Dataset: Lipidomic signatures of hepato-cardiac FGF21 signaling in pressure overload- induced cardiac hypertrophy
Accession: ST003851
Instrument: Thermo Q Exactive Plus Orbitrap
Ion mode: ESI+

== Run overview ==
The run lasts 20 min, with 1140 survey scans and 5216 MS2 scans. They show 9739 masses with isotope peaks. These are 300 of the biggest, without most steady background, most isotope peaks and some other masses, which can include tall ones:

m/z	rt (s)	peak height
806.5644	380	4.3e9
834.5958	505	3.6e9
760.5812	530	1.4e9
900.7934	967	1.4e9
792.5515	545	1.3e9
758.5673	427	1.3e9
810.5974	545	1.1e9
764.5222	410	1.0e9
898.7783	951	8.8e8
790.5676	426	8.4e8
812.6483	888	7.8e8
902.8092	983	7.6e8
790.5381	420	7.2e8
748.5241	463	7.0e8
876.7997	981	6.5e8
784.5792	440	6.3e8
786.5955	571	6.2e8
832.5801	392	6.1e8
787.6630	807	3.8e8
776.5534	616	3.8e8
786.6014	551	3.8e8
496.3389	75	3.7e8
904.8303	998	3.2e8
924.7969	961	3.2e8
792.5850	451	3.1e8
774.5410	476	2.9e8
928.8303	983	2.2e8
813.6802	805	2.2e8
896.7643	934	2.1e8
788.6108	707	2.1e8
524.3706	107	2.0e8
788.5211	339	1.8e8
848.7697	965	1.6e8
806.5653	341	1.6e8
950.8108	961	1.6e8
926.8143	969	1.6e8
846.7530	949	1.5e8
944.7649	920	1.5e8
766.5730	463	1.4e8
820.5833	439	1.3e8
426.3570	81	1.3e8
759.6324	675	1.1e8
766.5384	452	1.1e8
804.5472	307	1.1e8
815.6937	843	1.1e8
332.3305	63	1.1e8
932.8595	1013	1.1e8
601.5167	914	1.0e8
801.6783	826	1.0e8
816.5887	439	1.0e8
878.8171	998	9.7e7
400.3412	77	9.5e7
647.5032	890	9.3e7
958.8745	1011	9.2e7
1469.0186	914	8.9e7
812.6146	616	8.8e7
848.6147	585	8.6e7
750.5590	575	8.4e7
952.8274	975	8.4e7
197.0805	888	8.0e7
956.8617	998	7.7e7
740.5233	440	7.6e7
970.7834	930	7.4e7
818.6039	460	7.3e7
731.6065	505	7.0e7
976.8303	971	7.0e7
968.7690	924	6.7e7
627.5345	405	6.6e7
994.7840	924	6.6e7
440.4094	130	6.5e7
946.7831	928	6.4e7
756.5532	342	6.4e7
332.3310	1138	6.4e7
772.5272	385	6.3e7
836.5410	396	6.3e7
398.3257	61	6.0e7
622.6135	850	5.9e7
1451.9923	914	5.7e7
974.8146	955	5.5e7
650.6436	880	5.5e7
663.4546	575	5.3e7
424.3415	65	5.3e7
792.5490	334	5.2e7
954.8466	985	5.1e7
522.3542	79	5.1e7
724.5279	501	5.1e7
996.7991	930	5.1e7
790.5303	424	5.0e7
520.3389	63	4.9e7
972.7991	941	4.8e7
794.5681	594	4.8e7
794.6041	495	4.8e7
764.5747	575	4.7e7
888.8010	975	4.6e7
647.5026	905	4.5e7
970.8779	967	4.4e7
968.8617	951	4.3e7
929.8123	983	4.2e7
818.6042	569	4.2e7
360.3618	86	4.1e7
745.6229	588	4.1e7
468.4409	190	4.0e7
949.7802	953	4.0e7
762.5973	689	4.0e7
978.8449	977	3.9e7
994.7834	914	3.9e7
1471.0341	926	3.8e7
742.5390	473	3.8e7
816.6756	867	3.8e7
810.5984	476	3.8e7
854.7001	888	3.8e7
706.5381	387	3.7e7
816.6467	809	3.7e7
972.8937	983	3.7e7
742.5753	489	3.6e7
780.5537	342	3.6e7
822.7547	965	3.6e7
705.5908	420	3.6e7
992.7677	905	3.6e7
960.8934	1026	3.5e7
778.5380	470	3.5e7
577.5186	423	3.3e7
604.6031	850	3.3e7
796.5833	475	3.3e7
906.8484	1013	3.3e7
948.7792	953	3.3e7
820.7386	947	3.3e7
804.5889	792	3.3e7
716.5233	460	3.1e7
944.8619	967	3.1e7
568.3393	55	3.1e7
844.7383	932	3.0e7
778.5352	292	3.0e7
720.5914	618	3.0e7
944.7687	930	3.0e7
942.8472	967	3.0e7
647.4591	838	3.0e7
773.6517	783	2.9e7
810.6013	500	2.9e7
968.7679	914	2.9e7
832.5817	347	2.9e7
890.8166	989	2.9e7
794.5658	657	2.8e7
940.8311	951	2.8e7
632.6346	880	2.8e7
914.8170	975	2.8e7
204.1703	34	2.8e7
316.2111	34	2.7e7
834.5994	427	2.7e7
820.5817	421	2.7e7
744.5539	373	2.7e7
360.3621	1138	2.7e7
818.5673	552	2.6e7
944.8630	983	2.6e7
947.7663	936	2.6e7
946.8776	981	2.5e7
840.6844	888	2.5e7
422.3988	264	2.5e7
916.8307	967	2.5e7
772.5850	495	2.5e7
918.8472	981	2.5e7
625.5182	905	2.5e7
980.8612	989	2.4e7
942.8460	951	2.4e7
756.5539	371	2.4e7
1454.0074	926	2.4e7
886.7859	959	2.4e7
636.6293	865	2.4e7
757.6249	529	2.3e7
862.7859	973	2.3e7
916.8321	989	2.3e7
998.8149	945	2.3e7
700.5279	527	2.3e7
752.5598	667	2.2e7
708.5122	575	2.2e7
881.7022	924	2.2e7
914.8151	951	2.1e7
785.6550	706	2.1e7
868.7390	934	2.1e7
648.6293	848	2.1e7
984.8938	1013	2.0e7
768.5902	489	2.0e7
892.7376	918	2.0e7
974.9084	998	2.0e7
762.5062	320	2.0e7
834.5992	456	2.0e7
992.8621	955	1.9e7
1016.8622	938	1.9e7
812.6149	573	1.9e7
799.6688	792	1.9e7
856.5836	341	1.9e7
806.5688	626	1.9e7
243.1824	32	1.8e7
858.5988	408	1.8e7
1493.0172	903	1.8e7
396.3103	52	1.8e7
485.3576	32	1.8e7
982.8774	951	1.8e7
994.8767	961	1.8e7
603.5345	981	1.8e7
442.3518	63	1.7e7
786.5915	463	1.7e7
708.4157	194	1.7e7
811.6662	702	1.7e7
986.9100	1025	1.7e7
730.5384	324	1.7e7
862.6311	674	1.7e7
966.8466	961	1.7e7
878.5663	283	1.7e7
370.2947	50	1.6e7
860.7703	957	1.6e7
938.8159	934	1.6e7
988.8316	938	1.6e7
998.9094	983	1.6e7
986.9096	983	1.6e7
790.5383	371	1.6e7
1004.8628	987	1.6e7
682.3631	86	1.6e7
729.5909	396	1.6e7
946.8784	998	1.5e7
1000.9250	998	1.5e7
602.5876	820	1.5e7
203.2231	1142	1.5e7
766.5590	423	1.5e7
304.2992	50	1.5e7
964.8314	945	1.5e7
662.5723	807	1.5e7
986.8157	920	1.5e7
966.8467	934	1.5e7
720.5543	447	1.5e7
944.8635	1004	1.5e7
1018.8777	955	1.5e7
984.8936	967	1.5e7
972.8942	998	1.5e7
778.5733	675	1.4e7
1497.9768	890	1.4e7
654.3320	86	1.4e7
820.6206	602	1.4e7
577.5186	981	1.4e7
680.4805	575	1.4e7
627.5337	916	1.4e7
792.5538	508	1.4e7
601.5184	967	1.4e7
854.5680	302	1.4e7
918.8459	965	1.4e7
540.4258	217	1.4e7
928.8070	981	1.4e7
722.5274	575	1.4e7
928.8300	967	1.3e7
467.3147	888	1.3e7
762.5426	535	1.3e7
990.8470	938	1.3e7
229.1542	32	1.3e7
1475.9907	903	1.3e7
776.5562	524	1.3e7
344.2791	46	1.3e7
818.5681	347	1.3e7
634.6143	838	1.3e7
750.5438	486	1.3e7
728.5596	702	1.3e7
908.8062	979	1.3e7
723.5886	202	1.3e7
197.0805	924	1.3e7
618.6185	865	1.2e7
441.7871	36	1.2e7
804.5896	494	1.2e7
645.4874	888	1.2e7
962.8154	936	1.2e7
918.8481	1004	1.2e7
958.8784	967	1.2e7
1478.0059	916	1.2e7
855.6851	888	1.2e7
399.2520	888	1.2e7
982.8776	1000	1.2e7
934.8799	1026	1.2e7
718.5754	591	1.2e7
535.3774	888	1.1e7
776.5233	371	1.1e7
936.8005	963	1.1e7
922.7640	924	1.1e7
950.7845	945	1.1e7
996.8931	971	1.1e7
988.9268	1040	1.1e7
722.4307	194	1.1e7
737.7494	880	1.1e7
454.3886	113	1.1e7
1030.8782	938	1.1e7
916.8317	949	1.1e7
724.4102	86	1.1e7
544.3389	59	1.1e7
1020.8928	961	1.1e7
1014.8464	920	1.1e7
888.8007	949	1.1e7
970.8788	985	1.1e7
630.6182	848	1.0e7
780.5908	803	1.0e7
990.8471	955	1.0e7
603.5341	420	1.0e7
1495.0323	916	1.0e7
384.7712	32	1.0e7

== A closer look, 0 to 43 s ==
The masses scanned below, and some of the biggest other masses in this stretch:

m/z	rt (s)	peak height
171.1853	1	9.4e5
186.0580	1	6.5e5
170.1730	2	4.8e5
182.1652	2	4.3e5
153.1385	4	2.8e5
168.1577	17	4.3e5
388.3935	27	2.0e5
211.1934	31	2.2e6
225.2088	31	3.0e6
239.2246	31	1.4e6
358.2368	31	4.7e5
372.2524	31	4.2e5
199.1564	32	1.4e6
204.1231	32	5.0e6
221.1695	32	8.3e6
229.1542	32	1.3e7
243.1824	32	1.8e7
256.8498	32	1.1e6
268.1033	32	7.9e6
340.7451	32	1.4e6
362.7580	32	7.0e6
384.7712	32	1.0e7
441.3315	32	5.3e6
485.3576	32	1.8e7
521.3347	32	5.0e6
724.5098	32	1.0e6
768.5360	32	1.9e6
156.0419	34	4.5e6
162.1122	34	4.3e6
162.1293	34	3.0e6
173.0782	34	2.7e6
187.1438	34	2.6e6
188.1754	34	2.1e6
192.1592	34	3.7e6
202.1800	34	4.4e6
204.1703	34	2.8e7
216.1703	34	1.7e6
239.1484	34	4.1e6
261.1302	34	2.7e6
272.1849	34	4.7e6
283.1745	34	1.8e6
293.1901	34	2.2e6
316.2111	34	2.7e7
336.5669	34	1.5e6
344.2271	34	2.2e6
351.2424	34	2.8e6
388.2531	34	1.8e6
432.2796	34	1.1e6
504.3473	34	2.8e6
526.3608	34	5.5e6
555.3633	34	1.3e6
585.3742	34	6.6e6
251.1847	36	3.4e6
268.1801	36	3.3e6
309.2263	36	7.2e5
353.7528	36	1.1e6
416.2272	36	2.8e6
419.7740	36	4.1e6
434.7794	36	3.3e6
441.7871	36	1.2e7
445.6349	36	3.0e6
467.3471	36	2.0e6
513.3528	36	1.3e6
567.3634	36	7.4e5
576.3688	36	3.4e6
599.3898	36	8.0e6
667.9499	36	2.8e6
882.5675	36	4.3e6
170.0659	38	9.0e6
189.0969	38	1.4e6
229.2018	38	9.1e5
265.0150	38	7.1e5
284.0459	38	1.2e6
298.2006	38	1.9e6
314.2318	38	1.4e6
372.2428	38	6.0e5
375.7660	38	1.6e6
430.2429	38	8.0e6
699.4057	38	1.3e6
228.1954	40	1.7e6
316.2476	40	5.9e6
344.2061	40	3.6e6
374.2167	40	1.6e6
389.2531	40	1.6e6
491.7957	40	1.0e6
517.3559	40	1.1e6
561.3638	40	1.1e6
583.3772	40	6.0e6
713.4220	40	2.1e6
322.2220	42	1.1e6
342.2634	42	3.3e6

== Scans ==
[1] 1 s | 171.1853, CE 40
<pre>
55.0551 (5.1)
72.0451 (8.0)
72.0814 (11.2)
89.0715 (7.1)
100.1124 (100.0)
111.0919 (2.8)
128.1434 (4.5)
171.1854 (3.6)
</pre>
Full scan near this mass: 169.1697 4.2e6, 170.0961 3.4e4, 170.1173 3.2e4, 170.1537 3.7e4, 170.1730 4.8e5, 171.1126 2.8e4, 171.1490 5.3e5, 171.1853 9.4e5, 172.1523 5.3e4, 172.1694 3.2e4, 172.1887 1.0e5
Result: Likely formula C10H22N2 ([M+H]+, ion C10H23N2+).
Annotated peaks:
  55.0551: C4H7+
  72.0814: C4H10N+
  100.1124: C6H14N+
  128.1434: C8H18N+
  171.1854: precursor

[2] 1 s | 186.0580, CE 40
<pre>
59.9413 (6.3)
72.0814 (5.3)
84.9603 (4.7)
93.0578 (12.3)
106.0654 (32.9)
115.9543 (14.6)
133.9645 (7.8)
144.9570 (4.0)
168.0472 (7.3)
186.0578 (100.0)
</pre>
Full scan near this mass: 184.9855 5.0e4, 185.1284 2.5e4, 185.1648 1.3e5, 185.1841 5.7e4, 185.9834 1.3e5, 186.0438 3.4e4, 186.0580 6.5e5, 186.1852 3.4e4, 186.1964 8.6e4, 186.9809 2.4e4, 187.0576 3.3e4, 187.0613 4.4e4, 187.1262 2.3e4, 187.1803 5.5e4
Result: Best ion formula, uncertain: C8H12NO2S+. The call may need more than this one scan.
Annotated peaks:
  72.0814: C4H10N+
  93.0578: C6H7N+•
  106.0654: C7H8N+
  186.0578: precursor

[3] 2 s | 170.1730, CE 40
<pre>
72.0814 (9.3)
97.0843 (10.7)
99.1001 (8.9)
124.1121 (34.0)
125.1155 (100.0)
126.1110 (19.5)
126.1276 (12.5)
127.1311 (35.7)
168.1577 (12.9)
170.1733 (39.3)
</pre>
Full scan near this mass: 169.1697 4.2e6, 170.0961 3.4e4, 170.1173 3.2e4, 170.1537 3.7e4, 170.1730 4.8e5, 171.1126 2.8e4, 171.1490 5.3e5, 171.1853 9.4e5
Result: The ion is C10H21N2+. What was isolated is the M+1 isotope of that ion.

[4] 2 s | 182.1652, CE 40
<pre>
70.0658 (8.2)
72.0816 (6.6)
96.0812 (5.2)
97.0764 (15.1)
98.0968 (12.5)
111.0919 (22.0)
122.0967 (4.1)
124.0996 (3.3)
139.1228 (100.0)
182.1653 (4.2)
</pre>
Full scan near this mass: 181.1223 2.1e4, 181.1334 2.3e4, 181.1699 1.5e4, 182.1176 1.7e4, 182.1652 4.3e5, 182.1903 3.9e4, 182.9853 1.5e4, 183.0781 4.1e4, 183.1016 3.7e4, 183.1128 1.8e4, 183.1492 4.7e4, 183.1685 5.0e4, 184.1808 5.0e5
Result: Likely formula C10H19N3 ([M+H]+, ion C10H20N3+).
Annotated peaks:
  70.0658: C4H8N+
  72.0816: C4H10N+
  96.0812: C6H10N+
  97.0764: C5H9N2+
  98.0968: C6H12N+
  111.0919: C6H11N2+
  122.0967: C8H12N+
  139.1228: C8H15N2+
  182.1653: precursor

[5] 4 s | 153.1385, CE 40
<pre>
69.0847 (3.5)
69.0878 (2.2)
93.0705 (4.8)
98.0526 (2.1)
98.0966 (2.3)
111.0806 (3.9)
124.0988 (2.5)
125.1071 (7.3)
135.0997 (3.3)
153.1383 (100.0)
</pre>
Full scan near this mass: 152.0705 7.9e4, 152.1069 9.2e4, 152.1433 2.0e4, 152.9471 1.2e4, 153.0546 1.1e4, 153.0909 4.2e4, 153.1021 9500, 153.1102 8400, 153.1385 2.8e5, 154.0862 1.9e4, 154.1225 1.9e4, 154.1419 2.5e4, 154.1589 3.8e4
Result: The ion is C9H17N2+. This scan alone may not settle the call.

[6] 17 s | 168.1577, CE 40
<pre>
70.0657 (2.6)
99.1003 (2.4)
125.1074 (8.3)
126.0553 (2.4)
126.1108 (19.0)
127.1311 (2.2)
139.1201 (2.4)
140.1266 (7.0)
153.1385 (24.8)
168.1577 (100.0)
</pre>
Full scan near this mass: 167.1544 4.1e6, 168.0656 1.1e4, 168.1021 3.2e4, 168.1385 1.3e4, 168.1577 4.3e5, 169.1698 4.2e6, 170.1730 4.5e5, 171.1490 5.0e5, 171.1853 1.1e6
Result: The ion is C10H19N2+. What was isolated is the M+1 isotope of that ion.

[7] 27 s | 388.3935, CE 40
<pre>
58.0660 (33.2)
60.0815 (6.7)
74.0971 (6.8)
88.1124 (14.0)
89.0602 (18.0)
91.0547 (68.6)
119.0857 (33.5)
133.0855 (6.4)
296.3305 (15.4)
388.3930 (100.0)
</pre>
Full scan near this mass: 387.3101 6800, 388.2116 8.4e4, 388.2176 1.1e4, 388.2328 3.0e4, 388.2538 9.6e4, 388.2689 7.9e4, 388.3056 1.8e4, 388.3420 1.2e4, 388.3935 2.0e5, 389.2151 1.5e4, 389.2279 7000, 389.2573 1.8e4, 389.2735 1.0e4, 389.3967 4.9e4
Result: [M]+ of C27H50N; probably N-Benzyldimethylstearyl ammonium, CCCCCCCCCCCCCCCCCC[N+](C)(C)Cc1ccccc1 or a near isomer. Class: Benzene and substituted derivatives. The spectrum may be mixed.
Annotated peaks:
  58.0660: C3H8N+
  60.0815: C3H10N+
  74.0971: C4H12N+
  88.1124: C5H14N+
  91.0547: C7H7+
  119.0857: C9H11+
  296.3305: C20H42N+
  388.3930: precursor

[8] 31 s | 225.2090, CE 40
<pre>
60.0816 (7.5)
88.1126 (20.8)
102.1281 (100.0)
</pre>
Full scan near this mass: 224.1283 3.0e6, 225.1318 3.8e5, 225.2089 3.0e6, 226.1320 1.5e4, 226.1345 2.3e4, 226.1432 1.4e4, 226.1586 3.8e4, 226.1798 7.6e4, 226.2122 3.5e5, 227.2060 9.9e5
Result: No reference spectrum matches. Formula: undetermined. Low-mass fragments fit 102.1281 C6H16N+, 88.1126 C5H14N+, 60.0816 C3H10N+.

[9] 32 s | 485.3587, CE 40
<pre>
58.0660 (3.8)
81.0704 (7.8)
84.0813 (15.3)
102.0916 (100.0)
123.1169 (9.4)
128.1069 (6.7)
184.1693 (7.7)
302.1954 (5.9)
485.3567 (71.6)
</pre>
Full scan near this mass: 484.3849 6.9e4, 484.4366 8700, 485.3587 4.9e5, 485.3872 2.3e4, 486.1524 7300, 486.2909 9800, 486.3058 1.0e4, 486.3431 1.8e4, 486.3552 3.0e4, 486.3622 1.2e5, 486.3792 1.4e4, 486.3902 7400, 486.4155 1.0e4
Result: Likely CC1(C)CC(OC(=O)CCC(=O)OC2CC(C)(C)N(CCO)C(C)(C)C2)CC(C)(C)N1CCO (C26H48N2O6, [M+H]+). Class: Piperidines.
Annotated peaks:
  81.0704: C6H9+
  84.0813: C5H10N+ tetrahydropyridinium (piperidine type)
  102.0916: C5H12NO+
  123.1169: C9H15+
  128.1069: C7H14NO+
  184.1693: C11H22NO+
  302.1954: C15H28NO5+
  485.3567: precursor
Possible structures for C26H48N2O6 [M+H]+ (probability):
  CC1(C)CC(OC(=O)CCC(=O)OC2CC(C)(C)N(CCO)C(C)(C)C2)CC(C)(C)N1CCO, p=72%
  CCON1C(C)(C)CC(OC(=O)CCC(=O)OC2CC(C)(C)N(OCC)C(C)(C)C2)CC1(C)C, p=4%
  other, p=24%

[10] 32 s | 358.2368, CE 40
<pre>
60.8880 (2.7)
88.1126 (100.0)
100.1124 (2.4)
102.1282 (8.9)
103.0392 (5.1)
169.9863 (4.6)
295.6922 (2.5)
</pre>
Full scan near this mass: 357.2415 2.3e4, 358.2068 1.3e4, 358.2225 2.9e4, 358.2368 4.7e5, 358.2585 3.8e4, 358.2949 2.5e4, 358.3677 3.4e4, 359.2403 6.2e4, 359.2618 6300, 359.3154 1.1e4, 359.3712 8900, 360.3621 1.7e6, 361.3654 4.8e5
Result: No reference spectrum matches. Formula candidates: C22H32NO3+, score 0.66. If C22H32NO3+: assigned product ions: 103.0392 C4H7O3+, 102.1282 C6H16N+, 88.1126 C5H14N+.

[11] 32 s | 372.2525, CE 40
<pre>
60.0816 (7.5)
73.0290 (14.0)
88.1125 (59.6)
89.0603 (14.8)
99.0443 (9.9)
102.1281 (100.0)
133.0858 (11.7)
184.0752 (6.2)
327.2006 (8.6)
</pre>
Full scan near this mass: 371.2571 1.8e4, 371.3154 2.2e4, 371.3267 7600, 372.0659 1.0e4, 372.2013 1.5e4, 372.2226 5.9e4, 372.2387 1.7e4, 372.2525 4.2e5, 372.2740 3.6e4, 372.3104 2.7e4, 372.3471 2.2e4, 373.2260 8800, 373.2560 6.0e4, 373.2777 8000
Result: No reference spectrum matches. Formula: undetermined. Low-mass fragments fit 102.1281 C6H16N+, 89.0603 C4H9O2+, 88.1125 C5H14N+, 73.0290 C3H5O2+, 60.0816 C3H10N+.

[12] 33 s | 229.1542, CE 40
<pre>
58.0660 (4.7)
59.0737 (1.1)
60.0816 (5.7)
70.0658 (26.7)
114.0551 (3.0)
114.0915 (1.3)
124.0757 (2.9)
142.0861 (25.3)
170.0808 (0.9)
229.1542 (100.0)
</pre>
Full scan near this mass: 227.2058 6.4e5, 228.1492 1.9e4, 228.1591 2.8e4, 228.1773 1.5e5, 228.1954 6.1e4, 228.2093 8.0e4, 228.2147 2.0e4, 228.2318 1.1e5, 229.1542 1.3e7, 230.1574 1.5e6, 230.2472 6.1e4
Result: Likely Tmap, CC(C(=O)N1CCCC1C(=O)[O-])[N+](C)(C)C (C11H21N2O3, [M]+). Class: Carboxylic acids and derivatives.
Annotated peaks:
  58.0660: C3H8N+
  60.0816: C3H10N+ protonated trimethylamine
  70.0658: C4H8N+ pyrrolinium (proline/pyrrolidine immonium)
  114.0551: C5H8NO2+
  114.0915: C6H12NO+
  124.0757: C7H10NO+
  142.0861: C7H12NO2+
  229.1542: precursor
Possible structures for C11H20N2O3 [M]+ (probability):
  Tmap, CC(C(=O)N1CCCC1C(=O)[O-])[N+](C)(C)C, p=70%
  other, p=30%

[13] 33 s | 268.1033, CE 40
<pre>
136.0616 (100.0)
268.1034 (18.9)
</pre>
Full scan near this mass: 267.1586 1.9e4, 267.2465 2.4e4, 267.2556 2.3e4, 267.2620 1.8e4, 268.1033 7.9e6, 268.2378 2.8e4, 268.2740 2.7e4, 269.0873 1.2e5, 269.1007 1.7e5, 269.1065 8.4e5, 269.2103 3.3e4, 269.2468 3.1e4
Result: Tentatively Adenosine, Nc1ncnc2c1ncn2C1OC(CO)C(O)C1O or a related isomer (C10H13N5O4, [M+H]+).
Annotated peaks:
  136.0616: C5H6N5+
  268.1034: precursor
Possible structures for C10H13N5O4 [M+H]+ (probability):
  Adenosine, Nc1ncnc2c1ncn2C1OC(CO)C(O)C1O, p=41%
  2-(hydroxymethyl)-5-(2-imino-1H-purin-9-yl)oxolane-3,4-diol, N=c1nc2c(c[nH]1)ncn2C1OC(CO)C(O)C1O, p=18%
  2-(6-aminopurin-9-yl)-5-methoxyoxolane-3,4-diol, COC1OC(n2cnc3c(N)ncnc32)C(O)C1O, p=7%
  Nc1cnnc2c1ncn2C1OC(CO)C(O)C1O, p=4%
  other, p=30%

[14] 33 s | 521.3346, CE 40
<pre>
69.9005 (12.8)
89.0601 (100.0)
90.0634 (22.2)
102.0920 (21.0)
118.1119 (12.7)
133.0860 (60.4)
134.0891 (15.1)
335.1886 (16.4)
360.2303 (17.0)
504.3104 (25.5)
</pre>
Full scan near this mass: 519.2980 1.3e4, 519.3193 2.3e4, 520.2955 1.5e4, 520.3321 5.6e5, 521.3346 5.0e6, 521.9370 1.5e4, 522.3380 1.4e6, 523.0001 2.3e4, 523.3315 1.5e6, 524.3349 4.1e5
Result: The ion is C22H50NO12+. Class: Organooxygen compounds. What was isolated is the M+1 isotope of that ion.

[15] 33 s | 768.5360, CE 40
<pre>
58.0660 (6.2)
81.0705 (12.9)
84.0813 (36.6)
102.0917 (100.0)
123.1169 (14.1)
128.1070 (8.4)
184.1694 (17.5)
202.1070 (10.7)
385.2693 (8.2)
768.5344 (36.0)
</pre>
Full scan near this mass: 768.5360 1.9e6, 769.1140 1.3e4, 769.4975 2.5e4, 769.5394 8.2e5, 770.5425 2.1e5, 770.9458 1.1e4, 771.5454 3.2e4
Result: Best ion formula, uncertain: C42H70N7O6+. This ion alone may not settle the call.
Annotated peaks:
  58.0660: C3H8N+
  81.0705: C6H9+
  84.0813: C5H10N+
  102.0917: C5H12NO+
  123.1169: C9H15+
  128.1070: C7H14NO+
  184.1694: C11H22NO+
  768.5344: precursor

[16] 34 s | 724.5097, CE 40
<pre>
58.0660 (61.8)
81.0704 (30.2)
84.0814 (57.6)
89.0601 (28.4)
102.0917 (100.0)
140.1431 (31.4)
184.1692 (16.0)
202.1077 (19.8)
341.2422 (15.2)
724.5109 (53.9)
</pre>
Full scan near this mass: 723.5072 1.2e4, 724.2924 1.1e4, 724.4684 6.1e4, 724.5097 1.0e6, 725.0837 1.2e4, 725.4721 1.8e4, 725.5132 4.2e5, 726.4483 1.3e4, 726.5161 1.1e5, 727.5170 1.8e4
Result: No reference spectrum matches. Formula candidates: C37H75NO10P+, score 0.43. Low-mass fragments fit 140.1431 C9H18N+, 89.0601 C4H9O2+, 84.0814 C5H10N+, 81.0704 C6H9+, 58.0660 C3H8N+.

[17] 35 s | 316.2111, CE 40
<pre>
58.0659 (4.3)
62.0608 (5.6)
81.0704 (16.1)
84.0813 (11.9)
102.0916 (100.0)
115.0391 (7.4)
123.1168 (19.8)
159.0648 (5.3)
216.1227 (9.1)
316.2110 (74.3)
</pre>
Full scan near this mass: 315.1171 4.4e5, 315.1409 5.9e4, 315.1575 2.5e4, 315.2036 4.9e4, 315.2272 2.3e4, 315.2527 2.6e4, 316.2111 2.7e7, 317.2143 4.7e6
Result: Likely formula C16H29NO5 ([M+H]+, ion C16H30NO5+). Class: Fatty Acyls.
Annotated peaks:
  58.0659: C3H8N+
  62.0608: C2H8NO+
  81.0704: C6H9+
  84.0813: C5H10N+
  102.0916: C5H12NO+
  115.0391: C5H7O3+
  123.1168: C9H15+
  159.0648: C7H11O4+
  216.1227: C10H18NO4+
  316.2110: precursor
Possible structures for C16H29NO5 [M+H]+ (probability):
  COC(=O)CCC(=O)OCCN1C(C)(C)CC(O)CC1(C)C, p=11%
  CC1(C)CC(OC(=O)CCCC(=O)O)CC(C)(C)N1CCO (in silico), p=3%
  COC(=O)CCC(=O)OC1CC(C)(C)N(CCO)C(C)(C)C1 (in silico), p=3%
  other, p=83%

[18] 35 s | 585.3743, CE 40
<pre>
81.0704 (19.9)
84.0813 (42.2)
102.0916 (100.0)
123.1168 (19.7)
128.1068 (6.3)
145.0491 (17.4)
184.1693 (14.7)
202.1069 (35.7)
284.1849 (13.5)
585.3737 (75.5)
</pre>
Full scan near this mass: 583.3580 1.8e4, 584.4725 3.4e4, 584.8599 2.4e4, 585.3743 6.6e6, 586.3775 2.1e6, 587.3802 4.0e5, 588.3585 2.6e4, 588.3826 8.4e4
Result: Best ion formula, uncertain: C30H53N2O9+.
Annotated peaks:
  81.0704: C6H9+
  84.0813: C5H10N+
  102.0916: C5H12NO+
  123.1168: C9H15+
  128.1068: C7H14NO+
  145.0491: C6H9O4+
  184.1693: C11H22NO+
  202.1069: C9H16NO4+
  284.1849: C15H26NO4+
  585.3737: precursor
Possible structures for C30H52N2O9 [M+H]+ (probability):
  CC1(C)CC(OC(=O)CCC(=O)OC2CC(C)(C)N(CCOC(=O)CCC(=O)O)C(C)(C)C2)CC(C)(C)N1CCO (in silico), p=10%
  other, p=90%

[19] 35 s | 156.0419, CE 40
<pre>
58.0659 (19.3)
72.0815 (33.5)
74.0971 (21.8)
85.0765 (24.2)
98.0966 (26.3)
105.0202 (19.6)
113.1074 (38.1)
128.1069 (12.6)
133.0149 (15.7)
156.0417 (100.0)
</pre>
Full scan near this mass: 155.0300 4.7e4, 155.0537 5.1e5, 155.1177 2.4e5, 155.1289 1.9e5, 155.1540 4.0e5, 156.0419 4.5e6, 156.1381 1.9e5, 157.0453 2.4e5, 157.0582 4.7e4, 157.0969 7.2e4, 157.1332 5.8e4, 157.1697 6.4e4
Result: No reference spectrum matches. Formula: undetermined. Mass differences fit H3PO4 to 58.0659. Low-mass fragments fit 72.0815 C4H10N+, 58.0659 C3H8N+.

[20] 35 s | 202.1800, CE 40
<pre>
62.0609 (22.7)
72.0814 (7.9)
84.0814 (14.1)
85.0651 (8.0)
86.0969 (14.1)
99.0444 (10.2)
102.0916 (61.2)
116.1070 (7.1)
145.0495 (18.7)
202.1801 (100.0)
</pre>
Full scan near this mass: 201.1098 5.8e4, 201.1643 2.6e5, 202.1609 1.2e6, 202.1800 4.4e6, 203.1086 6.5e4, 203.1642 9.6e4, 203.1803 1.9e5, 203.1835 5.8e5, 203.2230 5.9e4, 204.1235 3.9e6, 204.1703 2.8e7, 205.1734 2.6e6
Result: Likely 4-Hydroxy-1-(2-hydroxyethyl)-2,2,6,6-tetramethylpiperidine, CC1(C)CC(O)CC(C)(C)N1CCO (C11H23NO2, [M+H]+).
Annotated peaks:
  62.0609: C2H8NO+
  72.0814: C4H10N+
  84.0814: C5H10N+ tetrahydropyridinium (piperidine type)
  85.0651: C5H9O+
  86.0969: C5H12N+
  99.0444: C5H7O2+
  102.0916: C5H12NO+
  116.1070: C6H14NO+
  202.1801: precursor
Possible structures for C11H23NO2 [M+H]+ (probability):
  4-Hydroxy-1-(2-hydroxyethyl)-2,2,6,6-tetramethylpiperidine, CC1(C)CC(O)CC(C)(C)N1CCO, p=76%
  other, p=24%

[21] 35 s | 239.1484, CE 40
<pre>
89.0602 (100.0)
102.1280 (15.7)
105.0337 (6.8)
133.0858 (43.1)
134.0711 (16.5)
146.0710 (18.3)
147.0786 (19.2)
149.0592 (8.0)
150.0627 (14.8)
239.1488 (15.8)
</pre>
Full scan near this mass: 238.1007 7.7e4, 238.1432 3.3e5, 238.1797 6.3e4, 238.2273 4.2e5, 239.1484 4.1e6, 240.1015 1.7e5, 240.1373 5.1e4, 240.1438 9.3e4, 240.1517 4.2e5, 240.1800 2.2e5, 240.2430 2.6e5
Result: Tentatively pentaethylene glycol, OCCOCCOCCOCCOCCO or a related isomer (C10H22O6, [M+H]+).
Annotated peaks:
  89.0602: C4H9O2+
  105.0337: C7H5O+
  133.0858: C6H13O3+
  239.1488: precursor
Possible structures for C10H22O6 [M+H]+ (probability):
  pentaethylene glycol, OCCOCCOCCOCCOCCO, p=45%
  other, p=55%

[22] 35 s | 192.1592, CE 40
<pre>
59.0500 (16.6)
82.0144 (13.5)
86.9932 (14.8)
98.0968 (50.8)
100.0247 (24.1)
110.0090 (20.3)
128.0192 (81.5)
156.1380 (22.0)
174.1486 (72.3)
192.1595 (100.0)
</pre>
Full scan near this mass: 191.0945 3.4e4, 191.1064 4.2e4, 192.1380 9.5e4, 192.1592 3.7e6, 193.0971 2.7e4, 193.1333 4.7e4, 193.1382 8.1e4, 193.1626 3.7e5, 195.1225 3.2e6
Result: The ion is C9H22NO3+. Class: Organonitrogen compounds.
Annotated peaks:
  59.0500: C3H7O+
  98.0968: C6H12N+
  156.1380: C9H18NO+
  174.1486: C9H20NO2+
  192.1595: precursor

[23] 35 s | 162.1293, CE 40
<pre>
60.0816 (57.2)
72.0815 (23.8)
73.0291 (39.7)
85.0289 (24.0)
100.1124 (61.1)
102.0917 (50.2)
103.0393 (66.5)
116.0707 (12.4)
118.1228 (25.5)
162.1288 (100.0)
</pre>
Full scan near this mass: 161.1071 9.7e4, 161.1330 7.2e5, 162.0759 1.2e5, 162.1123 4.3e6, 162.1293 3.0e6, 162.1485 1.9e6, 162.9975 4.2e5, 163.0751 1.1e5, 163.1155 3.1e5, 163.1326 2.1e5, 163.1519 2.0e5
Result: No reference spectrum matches. Formula: undetermined. The spectrum may be mixed.

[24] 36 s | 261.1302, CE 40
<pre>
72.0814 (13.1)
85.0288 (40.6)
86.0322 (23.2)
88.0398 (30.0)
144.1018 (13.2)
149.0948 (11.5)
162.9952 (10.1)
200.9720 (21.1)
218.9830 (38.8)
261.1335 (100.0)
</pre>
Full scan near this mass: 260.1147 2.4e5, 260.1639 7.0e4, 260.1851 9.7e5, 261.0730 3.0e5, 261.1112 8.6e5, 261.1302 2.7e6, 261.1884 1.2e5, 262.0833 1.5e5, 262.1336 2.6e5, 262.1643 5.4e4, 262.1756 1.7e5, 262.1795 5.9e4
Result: Elutes with scan 21, and the two masses fit one molecule, C10H22O6, as [M+H]+ there and [M+Na]+ here. So this ion is probably C10H22NaO6+.

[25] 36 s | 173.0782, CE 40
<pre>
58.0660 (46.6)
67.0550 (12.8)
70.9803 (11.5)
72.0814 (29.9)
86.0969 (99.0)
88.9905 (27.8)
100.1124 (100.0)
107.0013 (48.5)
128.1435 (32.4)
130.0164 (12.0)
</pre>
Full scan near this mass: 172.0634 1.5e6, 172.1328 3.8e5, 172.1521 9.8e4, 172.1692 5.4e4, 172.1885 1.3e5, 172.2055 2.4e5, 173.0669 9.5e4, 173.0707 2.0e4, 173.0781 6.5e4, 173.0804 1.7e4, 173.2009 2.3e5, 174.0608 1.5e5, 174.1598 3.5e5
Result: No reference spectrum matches. Formula: undetermined. The spectrum may be mixed.

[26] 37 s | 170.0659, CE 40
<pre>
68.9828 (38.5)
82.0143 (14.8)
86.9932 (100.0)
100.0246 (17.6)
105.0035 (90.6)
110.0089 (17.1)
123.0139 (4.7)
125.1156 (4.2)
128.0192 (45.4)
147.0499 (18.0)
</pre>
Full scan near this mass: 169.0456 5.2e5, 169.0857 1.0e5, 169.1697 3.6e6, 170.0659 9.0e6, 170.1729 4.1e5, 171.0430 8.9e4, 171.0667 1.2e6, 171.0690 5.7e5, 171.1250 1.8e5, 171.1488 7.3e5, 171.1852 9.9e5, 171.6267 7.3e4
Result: Reads as magnesium adduct ion (MgC6H12NO3+).

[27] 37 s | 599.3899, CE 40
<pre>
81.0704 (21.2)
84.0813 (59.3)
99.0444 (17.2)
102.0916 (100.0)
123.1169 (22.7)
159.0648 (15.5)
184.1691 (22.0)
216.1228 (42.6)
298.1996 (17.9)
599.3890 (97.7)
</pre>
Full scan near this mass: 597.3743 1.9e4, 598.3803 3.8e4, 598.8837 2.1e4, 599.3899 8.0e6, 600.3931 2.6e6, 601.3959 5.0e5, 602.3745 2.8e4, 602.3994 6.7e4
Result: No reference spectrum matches. Formula candidates: C31H55N2O9+, score 0.35. Low-mass fragments fit 123.1169 C9H15+, 84.0813 C5H10N+, 81.0704 C6H9+.

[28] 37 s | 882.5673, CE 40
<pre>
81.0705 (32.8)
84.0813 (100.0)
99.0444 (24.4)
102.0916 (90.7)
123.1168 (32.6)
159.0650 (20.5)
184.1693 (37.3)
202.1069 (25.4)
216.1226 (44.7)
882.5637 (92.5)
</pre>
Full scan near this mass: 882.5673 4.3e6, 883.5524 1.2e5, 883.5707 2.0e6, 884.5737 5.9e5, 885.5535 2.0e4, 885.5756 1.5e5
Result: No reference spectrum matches. Formula: undetermined. Low-mass fragments fit 123.1168 C9H15+, 84.0813 C5H10N+, 81.0705 C6H9+.

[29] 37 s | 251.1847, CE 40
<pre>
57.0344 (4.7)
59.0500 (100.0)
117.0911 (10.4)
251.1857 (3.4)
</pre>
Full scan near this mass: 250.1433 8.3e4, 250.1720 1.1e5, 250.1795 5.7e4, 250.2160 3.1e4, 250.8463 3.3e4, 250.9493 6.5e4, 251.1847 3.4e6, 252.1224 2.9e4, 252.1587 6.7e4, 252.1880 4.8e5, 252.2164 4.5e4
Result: Tentatively Tetrapropylene glycol, CC(O)COC(C)COC(C)COC(C)CO (C12H26O5, [M+H]+). Class: Organooxygen compounds.
Annotated peaks:
  57.0344: C3H5O+
  59.0500: C3H7O+
  117.0911: C6H13O2+
  251.1857: precursor
Possible structures for C12H26O5 [M+H]+ (probability):
  Tetrapropylene glycol, CC(O)COC(C)COC(C)COC(C)CO, p=54%
  CC(O)COCC(C)OC(C)COCC(C)O, p=7%
  1-[2-[2-(2-hydroxypropoxy)propoxy]propoxy]propan-2-ol, CC(O)COCC(C)OCC(C)OCC(C)O, p=6%
  3-[3-[3-(3-hydroxypropoxy)propoxy]propoxy]propan-1-ol, OCCCOCCCOCCCOCCCO, p=4%
  other, p=29%

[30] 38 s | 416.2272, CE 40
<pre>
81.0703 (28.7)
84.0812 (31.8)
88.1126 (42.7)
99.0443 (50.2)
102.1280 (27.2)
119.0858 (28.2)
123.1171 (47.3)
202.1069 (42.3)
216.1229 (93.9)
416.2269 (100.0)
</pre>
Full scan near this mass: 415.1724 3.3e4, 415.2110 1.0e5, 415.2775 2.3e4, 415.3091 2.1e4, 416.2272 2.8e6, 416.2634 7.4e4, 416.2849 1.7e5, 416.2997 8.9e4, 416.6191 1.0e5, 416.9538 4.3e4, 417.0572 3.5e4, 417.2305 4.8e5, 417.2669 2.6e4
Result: Likely formula C20H33NO8 ([M+H]+, ion C20H34NO8+). This scan alone may not settle the call.
Annotated peaks:
  81.0703: C6H9+
  84.0812: C5H10N+
  88.1126: C5H14N+
  99.0443: C5H7O2+
  102.1280: C6H16N+
  119.0858: C9H11+
  123.1171: C9H15+
  202.1069: C9H16NO4+
  216.1229: C10H18NO4+
  416.2269: precursor
Possible structures for C20H33NO8 [M+H]+ (probability):
  COC(=O)CCC(=O)OCCN1C(C)(C)CC(OC(=O)CCC(=O)O)CC1(C)C (in silico), p=17%
  other, p=83%

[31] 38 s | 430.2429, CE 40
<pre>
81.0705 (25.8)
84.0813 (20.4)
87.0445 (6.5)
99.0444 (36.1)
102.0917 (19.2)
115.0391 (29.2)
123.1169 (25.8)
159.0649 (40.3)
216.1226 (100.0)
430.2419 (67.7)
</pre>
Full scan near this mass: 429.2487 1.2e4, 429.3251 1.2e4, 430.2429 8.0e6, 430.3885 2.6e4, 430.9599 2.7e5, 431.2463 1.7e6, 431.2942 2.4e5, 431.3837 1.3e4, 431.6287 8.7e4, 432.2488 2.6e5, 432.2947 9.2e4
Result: Likely COC(=O)CCC(=O)OCCN1C(C)(C)CC(OC(=O)CCC(=O)OC)CC1(C)C (C21H35NO8, [M+H]+). Class: Carboxylic acids and derivatives.
Annotated peaks:
  81.0705: C6H9+
  84.0813: C5H10N+ tetrahydropyridinium (piperidine type)
  87.0445: C4H7O2+
  99.0444: C5H7O2+
  102.0917: C5H12NO+
  115.0391: C5H7O3+
  123.1169: C9H15+
  159.0649: C7H11O4+
  216.1226: C10H18NO4+
  430.2419: precursor
Possible structures for C21H35NO8 [M+H]+ (probability):
  COC(=O)CCC(=O)OCCN1C(C)(C)CC(OC(=O)CCC(=O)OC)CC1(C)C, p=76%
  other, p=24%

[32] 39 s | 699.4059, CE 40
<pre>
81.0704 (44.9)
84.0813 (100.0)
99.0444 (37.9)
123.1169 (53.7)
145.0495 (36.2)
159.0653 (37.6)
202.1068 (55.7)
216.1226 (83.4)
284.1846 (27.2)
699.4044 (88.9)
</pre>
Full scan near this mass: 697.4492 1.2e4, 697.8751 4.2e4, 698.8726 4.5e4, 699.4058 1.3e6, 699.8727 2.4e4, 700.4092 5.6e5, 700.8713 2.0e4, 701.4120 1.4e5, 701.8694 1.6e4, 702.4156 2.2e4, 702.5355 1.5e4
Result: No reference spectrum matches. Formula: undetermined. Low-mass fragments fit 123.1169 C9H15+, 84.0813 C5H10N+, 81.0704 C6H9+.

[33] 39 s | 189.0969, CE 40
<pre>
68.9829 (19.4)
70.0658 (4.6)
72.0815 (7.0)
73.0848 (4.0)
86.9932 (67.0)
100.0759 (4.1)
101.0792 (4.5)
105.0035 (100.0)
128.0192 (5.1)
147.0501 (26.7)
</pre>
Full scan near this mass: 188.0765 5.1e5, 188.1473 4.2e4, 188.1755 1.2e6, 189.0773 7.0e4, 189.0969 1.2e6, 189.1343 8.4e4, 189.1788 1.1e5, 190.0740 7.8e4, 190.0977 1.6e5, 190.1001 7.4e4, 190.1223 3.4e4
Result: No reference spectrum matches. Formula: undetermined. Mass differences fit C3H6 to 147.0501.

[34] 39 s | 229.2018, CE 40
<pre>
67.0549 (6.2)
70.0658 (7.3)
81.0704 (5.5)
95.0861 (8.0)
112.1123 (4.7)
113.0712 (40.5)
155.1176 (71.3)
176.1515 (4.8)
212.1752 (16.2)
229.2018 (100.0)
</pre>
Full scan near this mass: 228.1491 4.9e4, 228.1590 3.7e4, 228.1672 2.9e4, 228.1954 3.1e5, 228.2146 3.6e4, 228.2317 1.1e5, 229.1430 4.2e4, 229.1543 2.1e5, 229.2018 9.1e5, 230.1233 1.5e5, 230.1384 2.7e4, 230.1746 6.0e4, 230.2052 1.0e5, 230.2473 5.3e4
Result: Likely formula C11H24N4O ([M+H]+, ion C11H25N4O+). This scan alone may not settle the call.
Annotated peaks:
  67.0549: C5H7+
  70.0658: C4H8N+
  81.0704: C6H9+
  95.0861: C7H11+
  112.1123: C7H14N+
  113.0712: C5H9N2O+
  155.1176: C8H15N2O+
  212.1752: C11H22N3O+
  229.2018: precursor
Possible structures for C11H24N4O [M+H]+ (probability):
  NCCCNCCCCN1CCCNC1=O (in silico), p=14%
  N-(3-aminopropyl)-N'-(3-isocyanatopropyl)butane-1,4-diamine, NCCCNCCCCNCCCN=C=O, p=3%
  other, p=83%

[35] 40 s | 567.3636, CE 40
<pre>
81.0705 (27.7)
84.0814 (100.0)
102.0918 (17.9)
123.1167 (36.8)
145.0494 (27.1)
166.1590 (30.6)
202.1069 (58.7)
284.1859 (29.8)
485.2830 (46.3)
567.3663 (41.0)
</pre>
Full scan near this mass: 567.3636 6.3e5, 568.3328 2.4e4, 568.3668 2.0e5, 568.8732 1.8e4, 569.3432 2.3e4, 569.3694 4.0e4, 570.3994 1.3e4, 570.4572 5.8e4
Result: Likely formula C30H50N2O8 ([M+H]+, ion C30H51N2O8+). This scan alone may not settle the call.
Annotated peaks:
  81.0705: C6H9+
  84.0814: C5H10N+
  102.0918: C5H12NO+
  123.1167: C9H15+
  145.0494: C6H9O4+
  166.1590: C11H20N+
  202.1069: C9H16NO4+
  284.1859: C15H26NO4+
  567.3663: precursor

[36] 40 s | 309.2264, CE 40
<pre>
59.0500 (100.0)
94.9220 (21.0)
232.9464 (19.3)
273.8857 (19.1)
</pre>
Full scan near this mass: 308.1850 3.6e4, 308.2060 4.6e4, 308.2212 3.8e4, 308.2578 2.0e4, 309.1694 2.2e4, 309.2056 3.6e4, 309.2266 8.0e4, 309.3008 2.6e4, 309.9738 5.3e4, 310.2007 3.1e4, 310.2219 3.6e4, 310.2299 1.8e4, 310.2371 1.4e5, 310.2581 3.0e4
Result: Tentatively PPG (5), CC(O)COC(C)COC(C)COC(C)COC(C)CO (C15H32O6, [M+H]+). The spectrum may be mixed.
Annotated peaks:
  59.0500: C3H7O+
Possible structures for C15H32O6 [M+H]+ (probability):
  PPG (5), CC(O)COC(C)COC(C)COC(C)COC(C)CO, p=69%
  other, p=31%

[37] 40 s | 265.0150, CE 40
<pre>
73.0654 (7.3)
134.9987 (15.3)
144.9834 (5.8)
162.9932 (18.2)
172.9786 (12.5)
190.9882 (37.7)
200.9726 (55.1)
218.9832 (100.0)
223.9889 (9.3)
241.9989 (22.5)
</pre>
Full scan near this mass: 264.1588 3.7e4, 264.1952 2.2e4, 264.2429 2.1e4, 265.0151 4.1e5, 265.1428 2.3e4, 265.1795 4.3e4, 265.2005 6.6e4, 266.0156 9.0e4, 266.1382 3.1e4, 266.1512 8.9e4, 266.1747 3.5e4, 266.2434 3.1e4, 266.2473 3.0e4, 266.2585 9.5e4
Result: Likely metal adduct ion.

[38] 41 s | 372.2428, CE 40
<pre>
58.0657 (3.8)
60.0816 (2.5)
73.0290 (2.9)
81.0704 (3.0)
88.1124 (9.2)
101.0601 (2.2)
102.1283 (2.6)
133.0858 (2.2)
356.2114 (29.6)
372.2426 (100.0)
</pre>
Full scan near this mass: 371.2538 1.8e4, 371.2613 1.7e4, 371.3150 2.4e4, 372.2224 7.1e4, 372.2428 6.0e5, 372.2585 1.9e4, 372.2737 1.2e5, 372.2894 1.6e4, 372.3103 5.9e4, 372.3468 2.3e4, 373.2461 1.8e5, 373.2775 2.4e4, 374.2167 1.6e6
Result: Likely Gentian violet cation, CN(C)c1ccc(C(=C2C=CC(=[N+](C)C)C=C2)c2ccc(N(C)C)cc2)cc1 (C25H30N3, [M]+). Class: Benzene and substituted derivatives.
Annotated peaks:
  58.0657: C3H8N+
  60.0816: C3H10N+
  81.0704: C6H9+
  88.1124: C5H14N+
  102.1283: C6H16N+
  356.2114: C24H26N3+
  372.2426: precursor
Possible structures (probability):
  Gentian violet cation, CN(C)c1ccc(C(=C2C=CC(=[N+](C)C)C=C2)c2ccc(N(C)C)cc2)cc1 as [M]+, p=83%
  methylrosaniline, CN(C)c1ccc(C(O)(c2ccc(N(C)C)cc2)c2ccc(N(C)C)cc2)cc1 as [M+H-H2O]+, p=6%
  other, p=11%

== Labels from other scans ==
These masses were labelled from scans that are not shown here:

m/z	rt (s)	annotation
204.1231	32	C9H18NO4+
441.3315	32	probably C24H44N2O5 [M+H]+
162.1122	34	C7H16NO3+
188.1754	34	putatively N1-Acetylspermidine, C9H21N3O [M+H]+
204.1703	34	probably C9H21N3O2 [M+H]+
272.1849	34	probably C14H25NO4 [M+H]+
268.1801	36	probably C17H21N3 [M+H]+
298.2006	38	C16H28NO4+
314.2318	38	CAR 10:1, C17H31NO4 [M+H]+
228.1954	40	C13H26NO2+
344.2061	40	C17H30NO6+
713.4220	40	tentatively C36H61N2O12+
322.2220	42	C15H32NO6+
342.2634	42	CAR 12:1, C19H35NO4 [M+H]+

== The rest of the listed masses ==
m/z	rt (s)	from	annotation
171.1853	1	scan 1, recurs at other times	probably C10H22N2 [M+H]+ (perhaps background, or a peak's tail)
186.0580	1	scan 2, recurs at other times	tentatively C8H12NO2S+ (perhaps background, or a peak's tail)
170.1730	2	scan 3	perhaps an isotope peak of C10H21N2+
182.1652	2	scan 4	probably C10H19N3 [M+H]+
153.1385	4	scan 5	probably C9H17N2+
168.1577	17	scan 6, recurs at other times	perhaps an isotope peak of C10H19N2+ (perhaps background, or a peak's tail)
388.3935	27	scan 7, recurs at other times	likely N-Benzyldimethylstearyl ammonium or an isomer, C27H50N [M]+ (the spectrum may be mixed), usually a lab contaminant (perhaps background, or a peak's tail)
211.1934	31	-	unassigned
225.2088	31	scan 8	unassigned
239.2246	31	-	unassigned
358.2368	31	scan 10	unassigned
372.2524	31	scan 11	unassigned
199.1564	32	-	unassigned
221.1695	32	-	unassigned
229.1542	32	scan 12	likely Tmap, C11H21N2O3 [M]+
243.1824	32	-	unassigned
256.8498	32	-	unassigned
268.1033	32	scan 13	tentatively Adenosine or an isomer, C10H13N5O4 [M+H]+
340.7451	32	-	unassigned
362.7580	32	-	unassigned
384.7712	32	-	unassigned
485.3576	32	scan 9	likely CC1(C)CC(OC(=O)CCC(=O)OC2CC(C)(C)N(CCO)C(C)(C)C2)CC(C)(C)N1CCO, C26H48N2O6 [M+H]+, usually a lab contaminant
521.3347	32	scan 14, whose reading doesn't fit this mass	unassigned
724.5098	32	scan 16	unassigned
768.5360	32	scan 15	tentatively C42H70N7O6+
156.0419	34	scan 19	unassigned
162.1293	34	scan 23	unassigned
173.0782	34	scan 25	unassigned
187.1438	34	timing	probably [M+H-NH3]+ of the molecule that gives 204.1703 (C9H21N3O2)
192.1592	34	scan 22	C9H22NO3+
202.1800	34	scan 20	likely 4-Hydroxy-1-(2-hydroxyethyl)-2,2,6,6-tetramethylpiperidine, C11H23NO2 [M+H]+, usually a lab contaminant
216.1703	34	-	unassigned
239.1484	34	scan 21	tentatively pentaethylene glycol or an isomer, C10H22O6 [M+H]+, usually a lab contaminant
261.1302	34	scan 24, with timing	probably [M+Na]+ of the molecule that gives 239.1484 (tentatively pentaethylene glycol or an isomer), usually a lab contaminant
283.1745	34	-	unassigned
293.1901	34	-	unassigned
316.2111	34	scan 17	probably C16H29NO5 [M+H]+
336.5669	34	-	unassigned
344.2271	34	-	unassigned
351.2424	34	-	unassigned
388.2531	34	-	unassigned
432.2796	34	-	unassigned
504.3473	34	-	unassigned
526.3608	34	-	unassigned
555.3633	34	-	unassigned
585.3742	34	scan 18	tentatively C30H53N2O9+
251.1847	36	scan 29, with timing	tentatively Tetrapropylene glycol, C12H26O5 [M+H]+, usually a lab contaminant, though it may just be [M+Na]+ of the molecule that gives 229.2018 (C11H24N4O)
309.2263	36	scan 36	tentatively PPG (5), C15H32O6 [M+H]+ (the spectrum may be mixed), usually a lab contaminant
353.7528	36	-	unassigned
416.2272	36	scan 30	probably C20H33NO8 [M+H]+
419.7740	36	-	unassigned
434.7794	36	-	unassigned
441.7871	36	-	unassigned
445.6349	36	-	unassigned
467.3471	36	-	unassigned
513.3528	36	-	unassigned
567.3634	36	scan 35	probably C30H50N2O8 [M+H]+
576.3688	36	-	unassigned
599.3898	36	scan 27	unassigned
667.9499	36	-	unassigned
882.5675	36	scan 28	unassigned
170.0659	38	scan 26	probably a magnesium adduct ion
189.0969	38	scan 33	unassigned
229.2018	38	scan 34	probably C11H24N4O [M+H]+
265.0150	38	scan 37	probably a metal adduct ion
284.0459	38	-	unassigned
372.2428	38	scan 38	likely Gentian violet cation, C25H30N3 [M]+, usually a lab contaminant
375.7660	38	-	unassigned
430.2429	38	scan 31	likely COC(=O)CCC(=O)OCCN1C(C)(C)CC(OC(=O)CCC(=O)OC)CC1(C)C, C21H35NO8 [M+H]+, usually a lab contaminant
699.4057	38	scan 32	unassigned
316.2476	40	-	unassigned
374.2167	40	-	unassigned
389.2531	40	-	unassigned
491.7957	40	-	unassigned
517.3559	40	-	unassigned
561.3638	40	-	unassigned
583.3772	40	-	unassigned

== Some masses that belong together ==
- At 34 s, 2 masses probably come from one molecule, tentatively pentaethylene glycol or an isomer (C10H22O6), usually a lab contaminant: 239.1484 [M+H]+ and 261.1302 [M+Na]+.
- At 34 s, 2 masses probably come from one molecule, C9H21N3O2: 204.1703 [M+H]+ and 187.1438 [M+H-NH3]+.